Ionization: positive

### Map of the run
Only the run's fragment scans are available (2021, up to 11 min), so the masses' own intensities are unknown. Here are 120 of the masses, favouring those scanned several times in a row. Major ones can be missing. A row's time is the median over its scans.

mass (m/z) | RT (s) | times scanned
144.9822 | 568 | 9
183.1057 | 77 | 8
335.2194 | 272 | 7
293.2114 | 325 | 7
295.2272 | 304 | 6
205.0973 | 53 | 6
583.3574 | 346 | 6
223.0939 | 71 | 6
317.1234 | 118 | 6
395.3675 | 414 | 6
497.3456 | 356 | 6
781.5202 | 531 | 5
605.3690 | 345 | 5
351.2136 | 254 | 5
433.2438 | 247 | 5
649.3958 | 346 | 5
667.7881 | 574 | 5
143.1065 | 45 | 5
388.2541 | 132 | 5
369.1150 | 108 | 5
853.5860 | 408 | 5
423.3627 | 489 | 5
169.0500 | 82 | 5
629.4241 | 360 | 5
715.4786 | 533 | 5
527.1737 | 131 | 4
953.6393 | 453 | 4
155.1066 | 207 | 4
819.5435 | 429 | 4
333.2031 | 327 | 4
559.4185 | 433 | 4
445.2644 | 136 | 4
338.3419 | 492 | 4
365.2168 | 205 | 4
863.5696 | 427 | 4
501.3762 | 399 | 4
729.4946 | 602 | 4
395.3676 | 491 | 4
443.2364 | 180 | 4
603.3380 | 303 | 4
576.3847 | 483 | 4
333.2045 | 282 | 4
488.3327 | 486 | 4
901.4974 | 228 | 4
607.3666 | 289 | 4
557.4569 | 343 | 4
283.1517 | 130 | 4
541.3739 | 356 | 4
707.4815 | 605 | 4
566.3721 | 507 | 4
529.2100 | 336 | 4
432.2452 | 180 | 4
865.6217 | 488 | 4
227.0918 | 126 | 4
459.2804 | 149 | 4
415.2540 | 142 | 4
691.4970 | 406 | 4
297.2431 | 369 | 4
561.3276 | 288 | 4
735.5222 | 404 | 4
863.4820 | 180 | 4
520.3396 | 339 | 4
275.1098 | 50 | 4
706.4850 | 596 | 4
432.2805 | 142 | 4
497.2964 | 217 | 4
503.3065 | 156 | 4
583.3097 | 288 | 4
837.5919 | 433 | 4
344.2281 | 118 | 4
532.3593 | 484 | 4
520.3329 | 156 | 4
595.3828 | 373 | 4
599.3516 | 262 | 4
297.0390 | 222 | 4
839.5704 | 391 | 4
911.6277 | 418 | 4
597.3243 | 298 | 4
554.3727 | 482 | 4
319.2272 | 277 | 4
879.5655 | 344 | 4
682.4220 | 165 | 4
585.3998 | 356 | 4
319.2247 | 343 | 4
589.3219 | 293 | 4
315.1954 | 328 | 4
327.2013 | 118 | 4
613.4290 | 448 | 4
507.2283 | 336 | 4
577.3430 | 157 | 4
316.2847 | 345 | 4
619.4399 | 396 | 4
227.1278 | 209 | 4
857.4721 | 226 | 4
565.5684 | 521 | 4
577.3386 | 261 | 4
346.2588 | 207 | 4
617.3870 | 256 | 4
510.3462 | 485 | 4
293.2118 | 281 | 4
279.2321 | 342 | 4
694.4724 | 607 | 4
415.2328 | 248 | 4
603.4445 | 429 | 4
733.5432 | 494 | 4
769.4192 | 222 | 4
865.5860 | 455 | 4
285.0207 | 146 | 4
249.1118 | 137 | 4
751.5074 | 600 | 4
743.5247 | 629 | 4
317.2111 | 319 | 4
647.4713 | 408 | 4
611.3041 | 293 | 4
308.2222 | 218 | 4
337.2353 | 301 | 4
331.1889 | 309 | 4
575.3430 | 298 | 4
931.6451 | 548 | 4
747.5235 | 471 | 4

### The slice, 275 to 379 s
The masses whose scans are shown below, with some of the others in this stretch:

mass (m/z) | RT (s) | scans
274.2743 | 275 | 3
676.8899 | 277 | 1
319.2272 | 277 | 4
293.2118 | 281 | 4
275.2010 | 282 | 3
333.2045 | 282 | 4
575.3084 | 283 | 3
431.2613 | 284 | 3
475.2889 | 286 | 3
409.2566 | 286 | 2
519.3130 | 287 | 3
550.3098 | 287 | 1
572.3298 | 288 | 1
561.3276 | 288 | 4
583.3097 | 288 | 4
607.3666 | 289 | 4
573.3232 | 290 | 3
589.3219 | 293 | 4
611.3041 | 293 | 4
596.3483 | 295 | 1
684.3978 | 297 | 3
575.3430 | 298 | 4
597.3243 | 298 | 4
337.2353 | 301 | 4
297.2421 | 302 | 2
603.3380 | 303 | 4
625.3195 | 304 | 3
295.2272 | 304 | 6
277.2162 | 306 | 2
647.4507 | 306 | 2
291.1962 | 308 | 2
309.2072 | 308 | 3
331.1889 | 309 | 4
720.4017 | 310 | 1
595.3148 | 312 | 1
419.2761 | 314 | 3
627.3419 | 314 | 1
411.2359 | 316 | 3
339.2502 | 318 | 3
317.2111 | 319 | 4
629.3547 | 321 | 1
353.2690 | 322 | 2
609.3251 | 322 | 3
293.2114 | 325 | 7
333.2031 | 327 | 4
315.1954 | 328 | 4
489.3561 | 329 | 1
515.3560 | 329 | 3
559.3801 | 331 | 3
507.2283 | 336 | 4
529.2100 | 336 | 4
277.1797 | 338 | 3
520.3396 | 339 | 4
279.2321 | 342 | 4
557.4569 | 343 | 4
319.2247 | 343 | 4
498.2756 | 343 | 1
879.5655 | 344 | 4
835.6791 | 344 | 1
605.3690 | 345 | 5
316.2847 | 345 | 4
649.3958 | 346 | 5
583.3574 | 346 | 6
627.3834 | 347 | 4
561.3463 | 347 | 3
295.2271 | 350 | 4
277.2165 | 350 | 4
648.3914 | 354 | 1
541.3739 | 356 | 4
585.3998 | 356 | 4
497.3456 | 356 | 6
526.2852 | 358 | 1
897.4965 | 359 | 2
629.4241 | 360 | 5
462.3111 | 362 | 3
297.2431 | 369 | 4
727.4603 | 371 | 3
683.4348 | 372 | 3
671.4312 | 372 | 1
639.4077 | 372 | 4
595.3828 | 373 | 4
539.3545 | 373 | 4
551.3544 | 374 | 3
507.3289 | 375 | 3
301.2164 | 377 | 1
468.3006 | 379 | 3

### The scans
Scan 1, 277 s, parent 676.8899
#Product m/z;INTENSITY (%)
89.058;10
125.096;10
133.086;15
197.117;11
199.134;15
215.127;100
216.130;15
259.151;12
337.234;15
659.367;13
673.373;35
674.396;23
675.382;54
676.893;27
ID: Fragments with one fitting formula: 133.086 C6H13O3+, 125.096 C8H13O+. Commonly read as 133.086 (polyethylene glycol unit), though other structures fit. No confident formula. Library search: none.

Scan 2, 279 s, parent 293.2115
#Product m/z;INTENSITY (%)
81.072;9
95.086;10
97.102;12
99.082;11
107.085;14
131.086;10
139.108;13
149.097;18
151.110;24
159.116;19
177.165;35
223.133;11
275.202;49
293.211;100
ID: Ion formula probably C18H29O3+.

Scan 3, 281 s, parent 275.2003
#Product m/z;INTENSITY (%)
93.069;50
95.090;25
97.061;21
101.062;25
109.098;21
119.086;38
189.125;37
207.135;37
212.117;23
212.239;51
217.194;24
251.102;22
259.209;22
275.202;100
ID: Ion formula probably C18H27O2+.

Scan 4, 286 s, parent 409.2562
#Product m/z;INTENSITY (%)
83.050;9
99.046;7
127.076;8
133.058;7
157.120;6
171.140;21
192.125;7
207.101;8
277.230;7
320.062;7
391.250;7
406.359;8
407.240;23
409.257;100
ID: Fragments with one fitting formula: 83.050 C5H7O+. No confident formula. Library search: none.

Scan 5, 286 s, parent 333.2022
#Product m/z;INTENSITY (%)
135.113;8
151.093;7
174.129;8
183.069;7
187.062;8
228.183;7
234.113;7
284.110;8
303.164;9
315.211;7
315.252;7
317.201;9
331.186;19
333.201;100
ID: Ion formula probably C18H30NaO4+. This scan alone may not settle the call.

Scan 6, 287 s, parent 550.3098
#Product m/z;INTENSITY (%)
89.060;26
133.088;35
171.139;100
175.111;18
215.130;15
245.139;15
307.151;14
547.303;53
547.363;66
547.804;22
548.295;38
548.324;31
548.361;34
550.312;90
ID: Fragments with one fitting formula: 89.060 C4H9O2+. Commonly read as 89.060 (polyethylene glycol unit), though other structures fit. No confident formula. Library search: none.

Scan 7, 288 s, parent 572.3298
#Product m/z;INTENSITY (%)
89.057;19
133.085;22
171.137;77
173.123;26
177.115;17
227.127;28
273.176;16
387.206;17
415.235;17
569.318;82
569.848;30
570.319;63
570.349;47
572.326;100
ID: No confident formula. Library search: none.

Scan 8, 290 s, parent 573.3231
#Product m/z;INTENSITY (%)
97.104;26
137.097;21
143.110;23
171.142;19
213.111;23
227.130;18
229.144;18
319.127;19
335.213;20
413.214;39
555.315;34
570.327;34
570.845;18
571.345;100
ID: Fragments with one fitting formula: 137.097 C9H13O+. No confident formula. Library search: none.

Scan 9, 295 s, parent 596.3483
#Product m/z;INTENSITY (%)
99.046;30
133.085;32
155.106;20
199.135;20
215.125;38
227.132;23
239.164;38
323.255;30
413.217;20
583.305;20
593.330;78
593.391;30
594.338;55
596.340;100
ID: Fragments with one fitting formula: 155.106 C9H15O2+. No confident formula. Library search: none.

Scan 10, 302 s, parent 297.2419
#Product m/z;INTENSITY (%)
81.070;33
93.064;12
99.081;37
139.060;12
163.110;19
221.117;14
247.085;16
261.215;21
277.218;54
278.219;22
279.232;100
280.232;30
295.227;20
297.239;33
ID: Ion formula C18H33O3+; adduct and structure open.

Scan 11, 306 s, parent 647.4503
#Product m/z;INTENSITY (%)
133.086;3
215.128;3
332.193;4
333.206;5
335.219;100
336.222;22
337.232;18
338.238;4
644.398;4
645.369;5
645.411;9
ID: Ion formula probably C36H64NaO8+.
Peak assignments:
  333.206 = C20H29O4+
  335.219 = C18H32NaO4+

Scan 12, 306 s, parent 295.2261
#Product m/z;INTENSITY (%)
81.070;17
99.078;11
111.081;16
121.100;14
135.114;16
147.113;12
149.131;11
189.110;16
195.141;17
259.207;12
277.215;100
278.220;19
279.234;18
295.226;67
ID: Ion formula C18H31O3+; adduct and structure open.
Peak assignments:
  81.070 = C6H9+
  111.081 = C7H11O+ (loss of C11H20O2)
  121.100 = C9H13+ (loss of C9H18O3)
  277.215 = C18H29O2+ (loss of H2O)
  295.226 = precursor

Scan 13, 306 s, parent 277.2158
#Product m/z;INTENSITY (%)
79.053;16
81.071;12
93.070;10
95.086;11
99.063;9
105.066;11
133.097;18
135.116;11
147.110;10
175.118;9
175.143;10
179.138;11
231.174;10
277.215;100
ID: Ion formula C18H29O2+; adduct and structure open.

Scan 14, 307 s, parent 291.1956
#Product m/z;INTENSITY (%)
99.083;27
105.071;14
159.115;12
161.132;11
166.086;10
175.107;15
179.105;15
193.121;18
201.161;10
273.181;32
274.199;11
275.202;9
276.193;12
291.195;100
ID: Ion formula probably C18H27O3+.

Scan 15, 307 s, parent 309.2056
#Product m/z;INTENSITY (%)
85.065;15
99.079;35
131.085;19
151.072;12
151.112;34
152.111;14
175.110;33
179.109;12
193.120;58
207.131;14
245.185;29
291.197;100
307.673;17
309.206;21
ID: Ion formula probably C18H29O4+.

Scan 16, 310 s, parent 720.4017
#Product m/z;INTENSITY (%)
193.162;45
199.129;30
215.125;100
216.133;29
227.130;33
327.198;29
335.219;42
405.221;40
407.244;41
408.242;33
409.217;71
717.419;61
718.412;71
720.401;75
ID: No confident formula. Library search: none.

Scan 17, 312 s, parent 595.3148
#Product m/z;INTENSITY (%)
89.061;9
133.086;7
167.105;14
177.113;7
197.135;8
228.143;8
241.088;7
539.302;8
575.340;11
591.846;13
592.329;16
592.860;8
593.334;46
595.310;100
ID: Fragments with one fitting formula: 133.086 C6H13O3+. Commonly read as 133.086 (polyethylene glycol unit), though other structures fit. No confident formula. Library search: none.

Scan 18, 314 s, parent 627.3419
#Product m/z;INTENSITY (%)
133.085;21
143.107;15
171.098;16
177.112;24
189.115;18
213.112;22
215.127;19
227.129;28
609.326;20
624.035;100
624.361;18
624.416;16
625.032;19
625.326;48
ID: Fragments with one fitting formula: 143.107 C8H15O2+. No confident formula. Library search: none.

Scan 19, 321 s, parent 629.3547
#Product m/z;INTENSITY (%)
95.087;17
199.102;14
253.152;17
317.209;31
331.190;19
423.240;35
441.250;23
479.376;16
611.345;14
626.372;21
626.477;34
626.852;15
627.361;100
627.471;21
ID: Neutral losses: H2O to 611.345. No confident formula. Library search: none.

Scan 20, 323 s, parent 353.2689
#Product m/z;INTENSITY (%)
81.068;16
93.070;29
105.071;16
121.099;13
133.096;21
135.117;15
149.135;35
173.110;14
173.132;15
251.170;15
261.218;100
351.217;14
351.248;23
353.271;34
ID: Ion formula probably C21H37O4+. Some main peaks are unassigned, so the spectrum may be mixed.

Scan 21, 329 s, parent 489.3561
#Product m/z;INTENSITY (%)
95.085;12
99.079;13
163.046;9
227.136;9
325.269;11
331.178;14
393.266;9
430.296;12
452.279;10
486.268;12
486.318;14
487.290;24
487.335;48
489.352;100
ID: No confident formula. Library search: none.

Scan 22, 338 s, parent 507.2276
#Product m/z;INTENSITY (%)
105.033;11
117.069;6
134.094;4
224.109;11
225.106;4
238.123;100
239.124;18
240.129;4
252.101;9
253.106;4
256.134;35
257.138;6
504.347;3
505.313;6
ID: Asperphenamate, C32H30N2O4, [M+H]+, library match (level 2). SMILES O=C(NC(COC(=O)C(Cc1ccccc1)NC(=O)c1ccccc1)Cc1ccccc1)c1ccccc1.
Peak assignments:
  105.033 = C7H5O+ benzoyl
  238.123 = C16H16NO+ (*CC(Cc1ccccc1)NC(=O)c1ccccc1)
  252.101 = C16H14NO2+
  256.134 = C16H18NO2+

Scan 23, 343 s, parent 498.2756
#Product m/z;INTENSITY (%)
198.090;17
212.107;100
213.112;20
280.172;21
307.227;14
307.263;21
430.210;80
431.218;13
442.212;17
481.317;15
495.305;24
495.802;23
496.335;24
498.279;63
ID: Neutral losses: C4H8 to 442.212. No confident formula. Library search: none.

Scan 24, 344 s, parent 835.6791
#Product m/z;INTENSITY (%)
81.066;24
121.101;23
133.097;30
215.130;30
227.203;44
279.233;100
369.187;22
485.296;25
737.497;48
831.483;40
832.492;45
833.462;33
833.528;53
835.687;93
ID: Fragments with one fitting formula: 133.097 C5H13N2O2+, 121.101 C9H13+. No confident formula. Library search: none.

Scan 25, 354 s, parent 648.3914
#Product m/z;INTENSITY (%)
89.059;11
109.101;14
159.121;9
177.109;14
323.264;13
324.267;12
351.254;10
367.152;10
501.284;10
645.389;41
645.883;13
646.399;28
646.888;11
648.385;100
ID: Fragments with one fitting formula: 109.101 C8H13+, 89.059 C4H9O2+. Commonly read as 89.059 (polyethylene glycol unit), though other structures fit. No confident formula. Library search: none.

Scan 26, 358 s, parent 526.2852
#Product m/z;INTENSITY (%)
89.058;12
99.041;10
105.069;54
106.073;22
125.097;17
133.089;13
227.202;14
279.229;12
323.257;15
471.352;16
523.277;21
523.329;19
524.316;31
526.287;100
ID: Fragments with one fitting formula: 105.069 C8H9+. No confident formula. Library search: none.

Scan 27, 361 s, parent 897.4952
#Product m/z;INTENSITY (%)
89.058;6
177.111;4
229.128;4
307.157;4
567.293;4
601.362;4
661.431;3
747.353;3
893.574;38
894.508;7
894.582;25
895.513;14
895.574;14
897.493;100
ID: Ion formula probably C48H74NaO14+. This scan alone may not settle the call.

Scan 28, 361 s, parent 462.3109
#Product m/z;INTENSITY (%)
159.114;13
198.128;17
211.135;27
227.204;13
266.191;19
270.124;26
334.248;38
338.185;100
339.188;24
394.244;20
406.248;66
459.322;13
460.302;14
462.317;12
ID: [M+H]+ of C29H39N3O2; best candidate, uncertain: echinulin, C=CC(C)(C)c1[nH]c2c(CC=C(C)C)cc(CC=C(C)C)cc2c1CC1N=C(O)C(C)N=C1O.
Peak assignments:
  211.135 = C15H17N+•
  266.191 = C19H24N+ (loss of C10H16N2O2)
  270.124 = C15H16N3O2+ (loss of C14H24)
  334.248 = C19H32N3O2+ (loss of C10H8)
  338.185 = C20H24N3O2+ (loss of C9H16)
  406.248 = C25H32N3O2+ (loss of C4H8)
Chance of each structure for C29H39N3O2 [M+H]+:
  echinulin, C=CC(C)(C)c1[nH]c2c(CC=C(C)C)cc(CC=C(C)C)cc2c1CC1N=C(O)C(C)N=C1O, p=52%
  variecolorin L, C=CC(C)(C)c1[nH]c2ccc(CC=C(C)C)c(CC=C(C)C)c2c1CC1NC(=O)C(C)NC1=O, p=4%
  none of these, p=44%

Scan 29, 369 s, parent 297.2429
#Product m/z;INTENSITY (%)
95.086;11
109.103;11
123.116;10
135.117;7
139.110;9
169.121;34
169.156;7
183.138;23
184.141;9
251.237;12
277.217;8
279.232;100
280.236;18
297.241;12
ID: Ion formula C18H33O3+; adduct and structure open.
Peak assignments:
  123.116 = C9H15+ (loss of C9H18O3)
  135.117 = C10H15+ (loss of C8H18O3)
  169.121 = C10H17O2+ (loss of C8H16O)
  183.138 = C11H19O2+ (loss of C7H14O)
  251.237 = C17H31O+ (loss of CH2O2)
  279.232 = C18H31O2+ (loss of H2O)
  297.241 = precursor

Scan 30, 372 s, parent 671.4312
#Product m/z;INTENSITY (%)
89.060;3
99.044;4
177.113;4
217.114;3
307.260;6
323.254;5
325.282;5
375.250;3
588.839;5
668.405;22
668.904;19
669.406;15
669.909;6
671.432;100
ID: Fragments with one fitting formula: 99.044 C5H7O2+, 89.060 C4H9O2+. No confident formula. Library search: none.

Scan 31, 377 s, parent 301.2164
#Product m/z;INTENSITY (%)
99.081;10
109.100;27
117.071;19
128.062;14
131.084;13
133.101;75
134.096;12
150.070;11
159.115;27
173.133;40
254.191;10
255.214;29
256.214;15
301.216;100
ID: Ion formula C20H29O2+; adduct and structure open.
Peak assignments:
  99.081 = C6H11O+
  109.100 = C8H13+ (loss of C12H16O2)
  128.062 = C10H8+•
  133.101 = C10H13+ (loss of C10H16O2)
  173.133 = C13H17+ (loss of C7H12O2)
  301.216 = precursor

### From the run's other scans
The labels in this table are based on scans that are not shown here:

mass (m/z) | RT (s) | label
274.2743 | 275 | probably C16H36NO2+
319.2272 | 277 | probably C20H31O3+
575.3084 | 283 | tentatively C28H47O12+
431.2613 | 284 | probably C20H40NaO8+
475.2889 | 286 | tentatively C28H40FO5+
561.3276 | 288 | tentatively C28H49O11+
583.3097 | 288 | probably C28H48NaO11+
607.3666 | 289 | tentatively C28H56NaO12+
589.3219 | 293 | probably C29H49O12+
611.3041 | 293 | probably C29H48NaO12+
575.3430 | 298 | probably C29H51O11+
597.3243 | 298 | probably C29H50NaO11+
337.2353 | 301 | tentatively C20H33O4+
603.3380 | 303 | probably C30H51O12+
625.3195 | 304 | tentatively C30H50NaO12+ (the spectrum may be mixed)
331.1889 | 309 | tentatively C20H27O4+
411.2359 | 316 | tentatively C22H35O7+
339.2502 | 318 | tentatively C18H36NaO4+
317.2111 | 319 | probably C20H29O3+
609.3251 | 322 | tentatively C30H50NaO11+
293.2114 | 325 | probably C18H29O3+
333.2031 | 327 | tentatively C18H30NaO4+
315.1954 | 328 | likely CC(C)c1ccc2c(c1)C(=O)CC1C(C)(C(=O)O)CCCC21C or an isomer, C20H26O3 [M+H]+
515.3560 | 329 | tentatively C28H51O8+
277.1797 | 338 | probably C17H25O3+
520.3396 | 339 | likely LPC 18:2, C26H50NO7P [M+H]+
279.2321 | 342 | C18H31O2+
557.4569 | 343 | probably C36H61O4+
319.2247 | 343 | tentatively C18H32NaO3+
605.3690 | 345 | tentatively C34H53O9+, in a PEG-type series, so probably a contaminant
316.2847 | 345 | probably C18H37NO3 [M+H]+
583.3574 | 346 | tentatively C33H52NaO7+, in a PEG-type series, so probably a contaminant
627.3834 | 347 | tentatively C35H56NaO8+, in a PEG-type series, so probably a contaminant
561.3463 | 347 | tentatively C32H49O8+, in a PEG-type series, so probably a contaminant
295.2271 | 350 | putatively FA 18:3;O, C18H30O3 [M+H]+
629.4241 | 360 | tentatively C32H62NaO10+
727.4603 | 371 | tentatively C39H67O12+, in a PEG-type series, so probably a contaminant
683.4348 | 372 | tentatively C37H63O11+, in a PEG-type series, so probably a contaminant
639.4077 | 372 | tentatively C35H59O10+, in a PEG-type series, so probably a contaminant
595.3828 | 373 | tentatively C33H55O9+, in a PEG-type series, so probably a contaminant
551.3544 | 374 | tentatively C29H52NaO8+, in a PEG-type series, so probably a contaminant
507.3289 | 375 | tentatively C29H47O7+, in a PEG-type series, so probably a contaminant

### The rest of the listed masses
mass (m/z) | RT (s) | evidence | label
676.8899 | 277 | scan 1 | unlabelled
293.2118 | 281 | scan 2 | tentatively C18H29O3+
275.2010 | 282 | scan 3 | tentatively C18H27O2+
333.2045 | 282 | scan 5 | tentatively C18H30NaO4+
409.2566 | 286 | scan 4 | unlabelled
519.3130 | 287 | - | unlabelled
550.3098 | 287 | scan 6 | unlabelled
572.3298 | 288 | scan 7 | unlabelled
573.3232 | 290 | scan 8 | unlabelled
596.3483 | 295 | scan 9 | unlabelled
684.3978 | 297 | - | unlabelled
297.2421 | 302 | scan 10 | probably C18H33O3+
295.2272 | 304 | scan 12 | C18H31O3+
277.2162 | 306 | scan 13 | probably C18H29O2+
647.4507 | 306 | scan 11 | tentatively C36H64NaO8+
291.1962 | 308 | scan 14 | tentatively C18H27O3+
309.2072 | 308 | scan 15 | tentatively C18H29O4+
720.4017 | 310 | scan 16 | unlabelled
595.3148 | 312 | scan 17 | unlabelled
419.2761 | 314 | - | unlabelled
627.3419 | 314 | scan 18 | unlabelled
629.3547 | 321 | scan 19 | unlabelled
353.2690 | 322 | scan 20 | tentatively C21H37O4+ (the spectrum may be mixed)
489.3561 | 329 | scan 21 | unlabelled
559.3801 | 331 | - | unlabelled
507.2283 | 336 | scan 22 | putatively Asperphenamate, C32H30N2O4 [M+H]+
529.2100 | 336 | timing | probably [M+Na]+ of the molecule that gives 507.2283 (putatively Asperphenamate)
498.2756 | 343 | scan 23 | unlabelled
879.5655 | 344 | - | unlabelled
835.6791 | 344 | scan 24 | unlabelled
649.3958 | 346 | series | probably an ethoxylated polymer, in a series with steps of C2H4O
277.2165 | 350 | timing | probably [M+H-H2O]+ of the molecule that gives 295.2271 (putatively FA 18:3;O)
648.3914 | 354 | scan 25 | unlabelled
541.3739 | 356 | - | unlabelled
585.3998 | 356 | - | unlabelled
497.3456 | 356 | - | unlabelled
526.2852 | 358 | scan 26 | unlabelled
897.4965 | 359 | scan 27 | tentatively C48H74NaO14+
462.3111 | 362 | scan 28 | tentatively echinulin, C29H39N3O2 [M+H]+
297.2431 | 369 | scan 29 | C18H33O3+
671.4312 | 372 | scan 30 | unlabelled
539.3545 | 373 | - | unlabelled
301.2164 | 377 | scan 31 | C20H29O2+
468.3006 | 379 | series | probably an ethoxylated polymer, in a series with steps of C2H4O

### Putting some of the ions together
- At 336 s, 2 masses probably come from one molecule, putatively Asperphenamate (C32H30N2O4): 507.2283 [M+H]+ and 529.2100 [M+Na]+.
- At 350 s, 2 masses probably come from one molecule, putatively FA 18:3;O (C18H30O3): 295.2271 [M+H]+ and 277.2165 [M+H-H2O]+.